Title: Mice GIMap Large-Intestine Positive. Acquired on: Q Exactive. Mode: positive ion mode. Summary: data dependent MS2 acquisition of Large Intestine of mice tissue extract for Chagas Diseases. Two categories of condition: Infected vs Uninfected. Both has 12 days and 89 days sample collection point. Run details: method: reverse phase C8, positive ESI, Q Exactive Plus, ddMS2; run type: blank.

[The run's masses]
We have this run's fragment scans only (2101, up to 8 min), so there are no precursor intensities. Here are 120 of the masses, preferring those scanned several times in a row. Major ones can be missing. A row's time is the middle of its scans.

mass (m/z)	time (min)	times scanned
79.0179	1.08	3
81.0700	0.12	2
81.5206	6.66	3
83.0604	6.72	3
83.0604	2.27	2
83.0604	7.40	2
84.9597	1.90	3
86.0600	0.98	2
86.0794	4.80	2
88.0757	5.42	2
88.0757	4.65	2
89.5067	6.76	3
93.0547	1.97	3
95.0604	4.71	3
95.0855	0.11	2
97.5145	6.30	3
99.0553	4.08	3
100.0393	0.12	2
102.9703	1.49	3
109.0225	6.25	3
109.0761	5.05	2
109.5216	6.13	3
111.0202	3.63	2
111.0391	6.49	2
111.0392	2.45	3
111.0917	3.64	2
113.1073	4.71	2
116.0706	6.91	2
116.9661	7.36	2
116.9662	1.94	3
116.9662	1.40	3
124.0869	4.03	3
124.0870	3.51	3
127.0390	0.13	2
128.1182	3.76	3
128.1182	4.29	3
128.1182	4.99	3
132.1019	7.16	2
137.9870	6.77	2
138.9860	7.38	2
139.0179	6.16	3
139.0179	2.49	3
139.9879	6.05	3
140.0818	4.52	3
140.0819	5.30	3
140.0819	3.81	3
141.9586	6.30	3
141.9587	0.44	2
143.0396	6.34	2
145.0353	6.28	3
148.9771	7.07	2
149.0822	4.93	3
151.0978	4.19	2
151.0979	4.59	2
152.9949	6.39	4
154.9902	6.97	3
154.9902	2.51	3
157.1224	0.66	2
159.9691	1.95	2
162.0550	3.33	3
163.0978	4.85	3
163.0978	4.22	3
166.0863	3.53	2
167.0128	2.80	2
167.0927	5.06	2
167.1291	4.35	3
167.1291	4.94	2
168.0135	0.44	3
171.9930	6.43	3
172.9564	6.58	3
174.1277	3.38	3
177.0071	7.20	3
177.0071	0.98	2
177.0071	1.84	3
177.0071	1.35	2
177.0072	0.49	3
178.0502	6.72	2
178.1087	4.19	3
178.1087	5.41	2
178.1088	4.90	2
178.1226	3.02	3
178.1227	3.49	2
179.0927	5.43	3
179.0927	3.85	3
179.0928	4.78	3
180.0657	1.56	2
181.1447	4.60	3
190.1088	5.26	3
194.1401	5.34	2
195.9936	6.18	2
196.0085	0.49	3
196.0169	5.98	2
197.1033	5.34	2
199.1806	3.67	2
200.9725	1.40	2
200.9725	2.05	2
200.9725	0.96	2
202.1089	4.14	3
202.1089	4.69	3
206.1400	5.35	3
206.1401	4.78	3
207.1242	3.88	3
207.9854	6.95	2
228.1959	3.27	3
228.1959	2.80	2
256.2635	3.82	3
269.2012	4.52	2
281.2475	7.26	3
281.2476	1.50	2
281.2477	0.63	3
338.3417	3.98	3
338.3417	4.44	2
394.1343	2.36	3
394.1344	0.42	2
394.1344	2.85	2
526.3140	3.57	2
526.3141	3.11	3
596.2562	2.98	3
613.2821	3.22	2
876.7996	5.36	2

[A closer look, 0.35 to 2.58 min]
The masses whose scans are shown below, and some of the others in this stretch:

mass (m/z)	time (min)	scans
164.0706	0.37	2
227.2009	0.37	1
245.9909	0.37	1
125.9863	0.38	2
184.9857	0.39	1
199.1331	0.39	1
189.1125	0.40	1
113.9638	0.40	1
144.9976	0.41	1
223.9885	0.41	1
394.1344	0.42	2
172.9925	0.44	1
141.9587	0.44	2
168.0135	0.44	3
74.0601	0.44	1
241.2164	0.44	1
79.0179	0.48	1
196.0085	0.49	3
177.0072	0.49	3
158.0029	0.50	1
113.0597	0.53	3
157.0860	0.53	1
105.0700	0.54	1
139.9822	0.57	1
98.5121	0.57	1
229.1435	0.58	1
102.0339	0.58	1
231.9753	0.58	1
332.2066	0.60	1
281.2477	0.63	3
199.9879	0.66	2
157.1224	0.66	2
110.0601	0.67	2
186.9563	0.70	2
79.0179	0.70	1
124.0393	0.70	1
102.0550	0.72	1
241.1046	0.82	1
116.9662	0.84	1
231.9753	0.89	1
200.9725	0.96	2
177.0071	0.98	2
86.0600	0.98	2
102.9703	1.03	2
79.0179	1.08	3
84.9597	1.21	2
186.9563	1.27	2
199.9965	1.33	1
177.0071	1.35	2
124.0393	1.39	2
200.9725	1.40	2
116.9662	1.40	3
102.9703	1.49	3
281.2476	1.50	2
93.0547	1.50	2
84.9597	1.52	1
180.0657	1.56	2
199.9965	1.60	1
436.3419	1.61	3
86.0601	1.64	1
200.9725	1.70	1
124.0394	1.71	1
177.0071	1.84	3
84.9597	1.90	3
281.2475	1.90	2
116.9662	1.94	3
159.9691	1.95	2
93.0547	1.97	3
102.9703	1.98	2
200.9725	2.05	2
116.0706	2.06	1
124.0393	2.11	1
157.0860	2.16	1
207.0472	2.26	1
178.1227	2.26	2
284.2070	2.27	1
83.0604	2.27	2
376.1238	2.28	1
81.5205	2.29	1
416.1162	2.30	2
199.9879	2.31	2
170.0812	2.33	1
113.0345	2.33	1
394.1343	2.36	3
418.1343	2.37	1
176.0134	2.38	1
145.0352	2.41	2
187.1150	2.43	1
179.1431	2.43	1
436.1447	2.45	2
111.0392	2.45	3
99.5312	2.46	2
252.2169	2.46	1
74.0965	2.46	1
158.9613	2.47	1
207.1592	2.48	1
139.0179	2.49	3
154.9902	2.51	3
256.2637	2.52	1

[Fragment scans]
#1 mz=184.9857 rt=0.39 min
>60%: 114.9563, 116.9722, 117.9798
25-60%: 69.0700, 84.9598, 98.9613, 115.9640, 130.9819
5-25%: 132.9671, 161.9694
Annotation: Likely inorganic or metal-containing ion. A better scan would help confirm this. (p = 0.78)

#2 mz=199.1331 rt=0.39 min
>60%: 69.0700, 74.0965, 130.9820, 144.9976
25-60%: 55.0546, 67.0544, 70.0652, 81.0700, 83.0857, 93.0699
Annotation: Small ions: 93.0699 C7H9+, 83.0857 C6H11+, 81.0700 C6H9+, 74.0965 C4H12N+, 69.0700 C5H9+, 67.0544 C5H7+, 55.0546 C4H7+. No confident formula. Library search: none.

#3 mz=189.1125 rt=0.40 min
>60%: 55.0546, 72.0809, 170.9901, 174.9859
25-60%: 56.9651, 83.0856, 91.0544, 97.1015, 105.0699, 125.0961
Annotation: Neutral losses: CH2O2 + H2O to 125.0961. Small ions: 125.0961 C8H13O+, 97.1015 C7H13+, 83.0856 C6H11+, 72.0809 C4H10N+, 55.0546 C4H7+. No confident formula. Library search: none.

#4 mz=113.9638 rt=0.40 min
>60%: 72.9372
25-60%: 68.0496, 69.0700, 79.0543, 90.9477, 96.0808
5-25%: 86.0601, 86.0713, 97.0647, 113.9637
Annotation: Probably not a sample metabolite as such: iron adduct ion, FeC2H4NO+. (p = 0.97)

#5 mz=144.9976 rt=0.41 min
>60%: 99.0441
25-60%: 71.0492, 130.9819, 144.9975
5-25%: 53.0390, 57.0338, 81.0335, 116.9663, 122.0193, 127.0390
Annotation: Likely inorganic or metal-containing ion. A better scan would help confirm this. (p = 0.78)

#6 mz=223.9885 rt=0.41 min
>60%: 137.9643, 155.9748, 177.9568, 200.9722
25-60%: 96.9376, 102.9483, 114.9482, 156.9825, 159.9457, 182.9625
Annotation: Likely inorganic or metal-containing ion. A better scan would help confirm this. (p = 0.78)

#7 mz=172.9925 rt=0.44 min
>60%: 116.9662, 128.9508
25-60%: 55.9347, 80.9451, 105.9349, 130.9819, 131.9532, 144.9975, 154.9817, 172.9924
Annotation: Likely inorganic or metal-containing ion. (p = 0.80)

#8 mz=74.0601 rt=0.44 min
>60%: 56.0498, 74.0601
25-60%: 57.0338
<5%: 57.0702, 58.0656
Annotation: [M+H]+ of C3H7NO; best candidate, uncertain: Aminoacetone, CC(=O)CN. (p = 0.52).
Assigned peaks:
  56.0498: C3H6N+
  57.0338: C3H5O+
  74.0601: C3H8NO+ (precursor)
Possible structures for C3H7NO [M+H]+ (probability):
  52% Aminoacetone, CC(=O)CN
  48% something else

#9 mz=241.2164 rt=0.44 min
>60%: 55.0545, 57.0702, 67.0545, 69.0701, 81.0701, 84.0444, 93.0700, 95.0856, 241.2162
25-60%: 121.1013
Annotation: Small ions: 95.0856 C7H11+, 81.0701 C6H9+, 69.0701 C5H9+, 67.0545 C5H7+, 57.0702 C4H9+, 55.0545 C4H7+. No confident formula. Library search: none.

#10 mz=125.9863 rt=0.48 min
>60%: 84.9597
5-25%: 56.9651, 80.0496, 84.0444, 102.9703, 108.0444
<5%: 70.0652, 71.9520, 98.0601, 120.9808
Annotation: Probably not a sample metabolite as such: calcium adduct ion, CaC3H4NO2+. (p = 0.65)

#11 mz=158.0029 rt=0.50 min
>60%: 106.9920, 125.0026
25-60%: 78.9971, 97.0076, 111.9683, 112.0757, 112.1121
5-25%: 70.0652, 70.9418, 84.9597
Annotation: Likely inorganic or metal-containing ion. A better scan would help confirm this. (p = 0.78)

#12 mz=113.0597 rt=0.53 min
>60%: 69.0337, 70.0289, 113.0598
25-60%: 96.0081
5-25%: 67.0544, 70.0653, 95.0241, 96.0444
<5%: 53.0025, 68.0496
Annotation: Ion C6H9O2+, likely [M+H]+ of C6H8O2; structure open.

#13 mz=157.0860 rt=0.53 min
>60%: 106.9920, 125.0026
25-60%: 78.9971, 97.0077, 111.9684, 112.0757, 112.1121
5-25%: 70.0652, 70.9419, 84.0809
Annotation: Small ions: 112.0757 C6H10NO+, 84.0809 C5H10N+. No confident formula. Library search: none.

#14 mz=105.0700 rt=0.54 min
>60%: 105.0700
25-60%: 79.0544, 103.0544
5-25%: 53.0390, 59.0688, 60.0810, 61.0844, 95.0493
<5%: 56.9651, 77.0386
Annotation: Ion formula C8H9+; adduct and structure open.

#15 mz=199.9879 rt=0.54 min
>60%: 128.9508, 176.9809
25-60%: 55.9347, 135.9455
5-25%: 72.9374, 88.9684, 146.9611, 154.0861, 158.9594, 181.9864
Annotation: Probably not a sample metabolite as such: iron adduct ion, FeC5H8N2O3+. (p = 0.95)

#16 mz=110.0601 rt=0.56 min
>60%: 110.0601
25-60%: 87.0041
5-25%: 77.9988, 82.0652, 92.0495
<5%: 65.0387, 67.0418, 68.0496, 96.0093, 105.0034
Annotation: Tentative composition C6H8NO+.

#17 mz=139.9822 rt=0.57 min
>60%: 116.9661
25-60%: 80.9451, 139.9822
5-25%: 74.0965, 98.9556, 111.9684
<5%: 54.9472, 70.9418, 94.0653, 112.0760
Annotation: Likely inorganic or metal-containing ion. (p = 0.80)

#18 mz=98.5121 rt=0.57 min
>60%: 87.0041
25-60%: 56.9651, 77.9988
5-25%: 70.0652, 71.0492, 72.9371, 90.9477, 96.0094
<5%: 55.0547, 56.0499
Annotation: No confident formula. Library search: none.

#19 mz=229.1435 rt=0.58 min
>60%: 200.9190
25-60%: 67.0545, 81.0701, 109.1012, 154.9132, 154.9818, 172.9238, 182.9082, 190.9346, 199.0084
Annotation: Small ions: 109.1012 C8H13+, 81.0701 C6H9+, 67.0545 C5H7+. No confident formula. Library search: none.

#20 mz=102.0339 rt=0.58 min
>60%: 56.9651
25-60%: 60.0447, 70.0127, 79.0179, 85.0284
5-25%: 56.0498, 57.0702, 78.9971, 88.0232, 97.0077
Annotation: No confident formula. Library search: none.

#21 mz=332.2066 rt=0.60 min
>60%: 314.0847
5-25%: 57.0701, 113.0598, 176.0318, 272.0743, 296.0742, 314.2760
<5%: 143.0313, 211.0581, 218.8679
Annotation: Tentative composition C16H30NO6+. A better scan would help confirm this.

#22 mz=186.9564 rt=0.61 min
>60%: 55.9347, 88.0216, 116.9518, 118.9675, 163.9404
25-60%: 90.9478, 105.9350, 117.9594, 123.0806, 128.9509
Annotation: Likely inorganic or metal-containing ion. (p = 0.80)

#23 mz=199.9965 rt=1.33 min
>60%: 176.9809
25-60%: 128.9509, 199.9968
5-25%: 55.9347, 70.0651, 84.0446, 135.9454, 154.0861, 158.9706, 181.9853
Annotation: Probably not a sample metabolite as such: iron adduct ion, FeC2H9N4O2Na+. (p = 0.93)

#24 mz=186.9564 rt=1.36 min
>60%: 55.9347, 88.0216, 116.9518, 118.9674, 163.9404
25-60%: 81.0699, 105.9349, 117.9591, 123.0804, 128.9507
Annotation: Likely inorganic or metal-containing ion. (p = 0.80)

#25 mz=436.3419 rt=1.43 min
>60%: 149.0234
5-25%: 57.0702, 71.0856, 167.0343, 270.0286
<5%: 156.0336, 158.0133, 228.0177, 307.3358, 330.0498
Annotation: Ion C26H46NO4+, likely [M+NH4]+ of C26H42O4; structure open. (p = 0.91). Class: Benzene and substituted derivatives.
Assigned peaks:
  57.0702: C4H9+
  71.0856: C5H11+
  149.0234: C8H5O3+
  167.0343: C8H7O4+
Possible structures for C26H42O4 [M+NH4]+ (probability):
  11% Dinonyl phthalate, CCCCCCCCCOC(=O)c1ccccc1C(=O)OCCCCCCCCC
  5% Octyl decyl phthalate, CCCCCCCCCCOC(=O)c1ccccc1C(=O)OCCCCCCCC
  4% 1-O-heptyl 2-O-undecyl benzene-1,2-dicarboxylate, CCCCCCCCCCCOC(=O)c1ccccc1C(=O)OCCCCCCC
  3% bis(2-ethylheptyl) benzene-1,2-dicarboxylate, CCCCCC(CC)COC(=O)c1ccccc1C(=O)OCC(CC)CCCCC
  77% something else

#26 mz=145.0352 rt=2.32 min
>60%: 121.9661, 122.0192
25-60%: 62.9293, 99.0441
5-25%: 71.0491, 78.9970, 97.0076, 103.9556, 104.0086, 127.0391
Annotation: Likely inorganic or metal-containing ion. A better scan would help confirm this. (p = 0.78)

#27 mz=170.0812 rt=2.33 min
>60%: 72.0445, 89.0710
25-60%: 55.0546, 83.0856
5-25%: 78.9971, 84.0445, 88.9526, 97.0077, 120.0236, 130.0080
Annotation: Ion formula C8H12NO3+; adduct and structure open. Some main peaks are unassigned, so the spectrum may be mixed.

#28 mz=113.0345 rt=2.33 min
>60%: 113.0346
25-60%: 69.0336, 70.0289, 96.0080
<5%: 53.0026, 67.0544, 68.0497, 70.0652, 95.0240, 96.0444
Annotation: Ion formula C4H5N2O2+; adduct and structure open. (p = 1.00). Class: Diazines.
Assigned peaks:
  53.0026: C3HO+
  70.0289: C3H4NO+
  95.0240: C4H3N2O+
  96.0080: C4H2NO2+
  113.0346: C4H5N2O2+ (precursor)

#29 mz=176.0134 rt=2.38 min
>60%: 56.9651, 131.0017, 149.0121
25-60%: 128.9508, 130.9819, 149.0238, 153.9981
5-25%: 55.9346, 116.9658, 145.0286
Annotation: No confident formula. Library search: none.

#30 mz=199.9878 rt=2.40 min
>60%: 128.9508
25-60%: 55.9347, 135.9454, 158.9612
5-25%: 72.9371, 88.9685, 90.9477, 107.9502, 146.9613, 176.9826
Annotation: Likely inorganic or metal-containing ion. (p = 0.80)

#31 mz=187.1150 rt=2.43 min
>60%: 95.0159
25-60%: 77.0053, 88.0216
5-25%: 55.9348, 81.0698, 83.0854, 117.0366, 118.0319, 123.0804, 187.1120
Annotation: Tentative composition C10H19OS+. This spectrum alone may not be enough to confirm it. Some main peaks are unassigned, so the spectrum may be mixed.

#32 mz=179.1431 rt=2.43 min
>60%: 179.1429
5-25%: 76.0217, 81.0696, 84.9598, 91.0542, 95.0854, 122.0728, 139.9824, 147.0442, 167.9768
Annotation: Ion C12H19O+, likely [M+H]+ of C12H18O; structure open.

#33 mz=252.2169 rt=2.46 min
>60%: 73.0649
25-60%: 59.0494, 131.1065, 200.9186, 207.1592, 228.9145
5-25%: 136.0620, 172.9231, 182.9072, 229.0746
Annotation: Ion C12H30NO4+, likely [M+NH4]+ of C12H26O4; structure open. (p = 0.76). Class: Organooxygen compounds.
Assigned peaks:
  59.0494: C3H7O+
  73.0649: C4H9O+
  131.1065: C7H15O2+
  207.1592: C10H23O4+
Possible structures for C12H26O4 [M+NH4]+ (probability):
  38% 2-[2-(2-ethoxypropoxy)propoxy]-1-methoxypropane, CCOC(C)COC(C)COC(C)COC
  17% 1-ethoxy-2-[2-(2-methoxypropoxy)propoxy]propane, CCOCC(C)OCC(C)OCC(C)OC
  45% something else

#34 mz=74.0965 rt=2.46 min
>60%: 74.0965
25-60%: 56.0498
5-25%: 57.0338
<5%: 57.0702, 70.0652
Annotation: Tentative composition C4H12N+.

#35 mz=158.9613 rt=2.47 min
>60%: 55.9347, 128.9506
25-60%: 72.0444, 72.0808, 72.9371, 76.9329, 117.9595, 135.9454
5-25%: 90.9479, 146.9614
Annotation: Likely salt cluster ion. (p = 0.97)

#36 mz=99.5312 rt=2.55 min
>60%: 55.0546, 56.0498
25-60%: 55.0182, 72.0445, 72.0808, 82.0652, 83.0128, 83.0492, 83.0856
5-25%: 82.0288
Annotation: No confident formula. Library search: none.

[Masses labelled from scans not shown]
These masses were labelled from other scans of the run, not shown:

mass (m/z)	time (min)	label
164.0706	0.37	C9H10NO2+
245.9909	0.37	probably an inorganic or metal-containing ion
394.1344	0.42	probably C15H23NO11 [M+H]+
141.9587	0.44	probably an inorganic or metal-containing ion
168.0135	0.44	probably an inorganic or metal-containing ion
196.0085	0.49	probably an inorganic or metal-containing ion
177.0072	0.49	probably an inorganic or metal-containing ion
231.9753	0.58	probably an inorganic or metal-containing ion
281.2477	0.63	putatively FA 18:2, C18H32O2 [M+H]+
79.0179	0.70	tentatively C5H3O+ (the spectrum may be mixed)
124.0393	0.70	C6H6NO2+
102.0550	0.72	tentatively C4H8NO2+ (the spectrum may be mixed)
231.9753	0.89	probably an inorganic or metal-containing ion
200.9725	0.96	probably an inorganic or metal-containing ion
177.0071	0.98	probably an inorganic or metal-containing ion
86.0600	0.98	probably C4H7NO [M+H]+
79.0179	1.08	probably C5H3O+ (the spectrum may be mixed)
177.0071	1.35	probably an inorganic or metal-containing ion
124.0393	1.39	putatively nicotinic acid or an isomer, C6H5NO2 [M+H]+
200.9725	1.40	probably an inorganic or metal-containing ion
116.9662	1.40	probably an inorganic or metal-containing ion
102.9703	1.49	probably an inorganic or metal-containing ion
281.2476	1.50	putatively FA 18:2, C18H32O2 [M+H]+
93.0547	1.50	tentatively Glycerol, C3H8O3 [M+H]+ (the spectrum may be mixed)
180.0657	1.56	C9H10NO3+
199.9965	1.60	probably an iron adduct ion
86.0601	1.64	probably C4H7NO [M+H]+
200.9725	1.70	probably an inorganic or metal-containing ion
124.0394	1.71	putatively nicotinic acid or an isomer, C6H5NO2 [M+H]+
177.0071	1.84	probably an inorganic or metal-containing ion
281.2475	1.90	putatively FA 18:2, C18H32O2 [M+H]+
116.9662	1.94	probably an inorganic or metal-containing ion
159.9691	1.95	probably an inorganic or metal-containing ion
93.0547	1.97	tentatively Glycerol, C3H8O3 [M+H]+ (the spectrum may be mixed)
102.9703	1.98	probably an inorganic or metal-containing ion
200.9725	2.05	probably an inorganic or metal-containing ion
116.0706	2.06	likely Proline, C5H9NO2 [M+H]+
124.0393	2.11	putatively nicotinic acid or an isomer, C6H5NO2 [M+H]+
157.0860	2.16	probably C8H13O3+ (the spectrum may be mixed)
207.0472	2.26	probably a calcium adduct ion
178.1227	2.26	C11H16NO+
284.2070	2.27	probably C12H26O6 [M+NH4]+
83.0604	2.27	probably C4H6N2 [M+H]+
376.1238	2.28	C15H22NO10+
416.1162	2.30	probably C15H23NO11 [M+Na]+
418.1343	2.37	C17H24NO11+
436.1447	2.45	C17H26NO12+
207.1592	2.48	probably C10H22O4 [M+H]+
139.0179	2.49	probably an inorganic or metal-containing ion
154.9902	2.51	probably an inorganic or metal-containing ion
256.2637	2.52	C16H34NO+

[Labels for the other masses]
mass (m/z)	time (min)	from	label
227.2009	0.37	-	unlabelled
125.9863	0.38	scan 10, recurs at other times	probably a calcium adduct ion (perhaps background, or a peak's tail)
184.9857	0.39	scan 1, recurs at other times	probably an inorganic or metal-containing ion (perhaps background, or a peak's tail)
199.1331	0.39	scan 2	unlabelled
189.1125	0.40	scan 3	unlabelled
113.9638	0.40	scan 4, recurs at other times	probably an iron adduct ion (perhaps background, or a peak's tail)
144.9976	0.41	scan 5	probably an inorganic or metal-containing ion
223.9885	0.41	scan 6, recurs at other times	probably an inorganic or metal-containing ion (perhaps background, or a peak's tail)
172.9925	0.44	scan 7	probably an inorganic or metal-containing ion
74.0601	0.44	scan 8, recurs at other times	tentatively Aminoacetone, C3H7NO [M+H]+ (perhaps background, or a peak's tail)
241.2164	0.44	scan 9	unlabelled
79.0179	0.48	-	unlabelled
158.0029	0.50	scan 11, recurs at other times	probably an inorganic or metal-containing ion (perhaps background, or a peak's tail)
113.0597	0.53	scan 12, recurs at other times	probably C6H8O2 [M+H]+ (perhaps background, or a peak's tail)
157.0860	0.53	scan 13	unlabelled
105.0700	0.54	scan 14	probably C8H9+
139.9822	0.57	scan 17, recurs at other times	probably an inorganic or metal-containing ion (perhaps background, or a peak's tail)
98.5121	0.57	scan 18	unlabelled
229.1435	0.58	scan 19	unlabelled
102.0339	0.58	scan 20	unlabelled
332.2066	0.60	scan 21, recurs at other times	tentatively C16H30NO6+ (perhaps background, or a peak's tail)
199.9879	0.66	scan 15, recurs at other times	probably an iron adduct ion (perhaps background, or a peak's tail)
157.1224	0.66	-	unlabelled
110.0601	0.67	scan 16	tentatively C6H8NO+
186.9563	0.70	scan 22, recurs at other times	probably an inorganic or metal-containing ion (perhaps background, or a peak's tail)
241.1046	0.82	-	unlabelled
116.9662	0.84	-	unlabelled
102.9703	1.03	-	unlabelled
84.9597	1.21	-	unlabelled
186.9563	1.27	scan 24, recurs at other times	probably an inorganic or metal-containing ion (perhaps background, or a peak's tail)
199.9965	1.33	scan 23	probably an iron adduct ion
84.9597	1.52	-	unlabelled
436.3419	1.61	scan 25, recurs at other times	probably C26H42O4 [M+NH4]+ (perhaps background, or a peak's tail)
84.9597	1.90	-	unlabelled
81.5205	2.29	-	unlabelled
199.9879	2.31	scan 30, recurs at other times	probably an inorganic or metal-containing ion (perhaps background, or a peak's tail)
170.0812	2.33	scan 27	probably C8H12NO3+ (the spectrum may be mixed)
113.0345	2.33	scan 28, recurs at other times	C4H5N2O2+ (perhaps background, or a peak's tail)
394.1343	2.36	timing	probably [M+H]+ of the molecule that gives 416.1162 (C15H23NO11)
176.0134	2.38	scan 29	unlabelled
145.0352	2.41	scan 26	probably an inorganic or metal-containing ion
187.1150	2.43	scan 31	tentatively C10H19OS+ (the spectrum may be mixed)
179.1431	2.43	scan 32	probably C12H18O [M+H]+
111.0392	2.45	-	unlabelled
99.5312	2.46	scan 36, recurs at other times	unlabelled (perhaps background, or a peak's tail)
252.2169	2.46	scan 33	probably C12H26O4 [M+NH4]+
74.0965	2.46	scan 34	tentatively C4H12N+
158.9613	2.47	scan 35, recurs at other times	probably a salt cluster ion (perhaps background, or a peak's tail)

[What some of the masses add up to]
- At 2.30 min, 2 masses probably come from one molecule, C15H23NO11: 416.1162 [M+Na]+ and 394.1343 [M+H]+.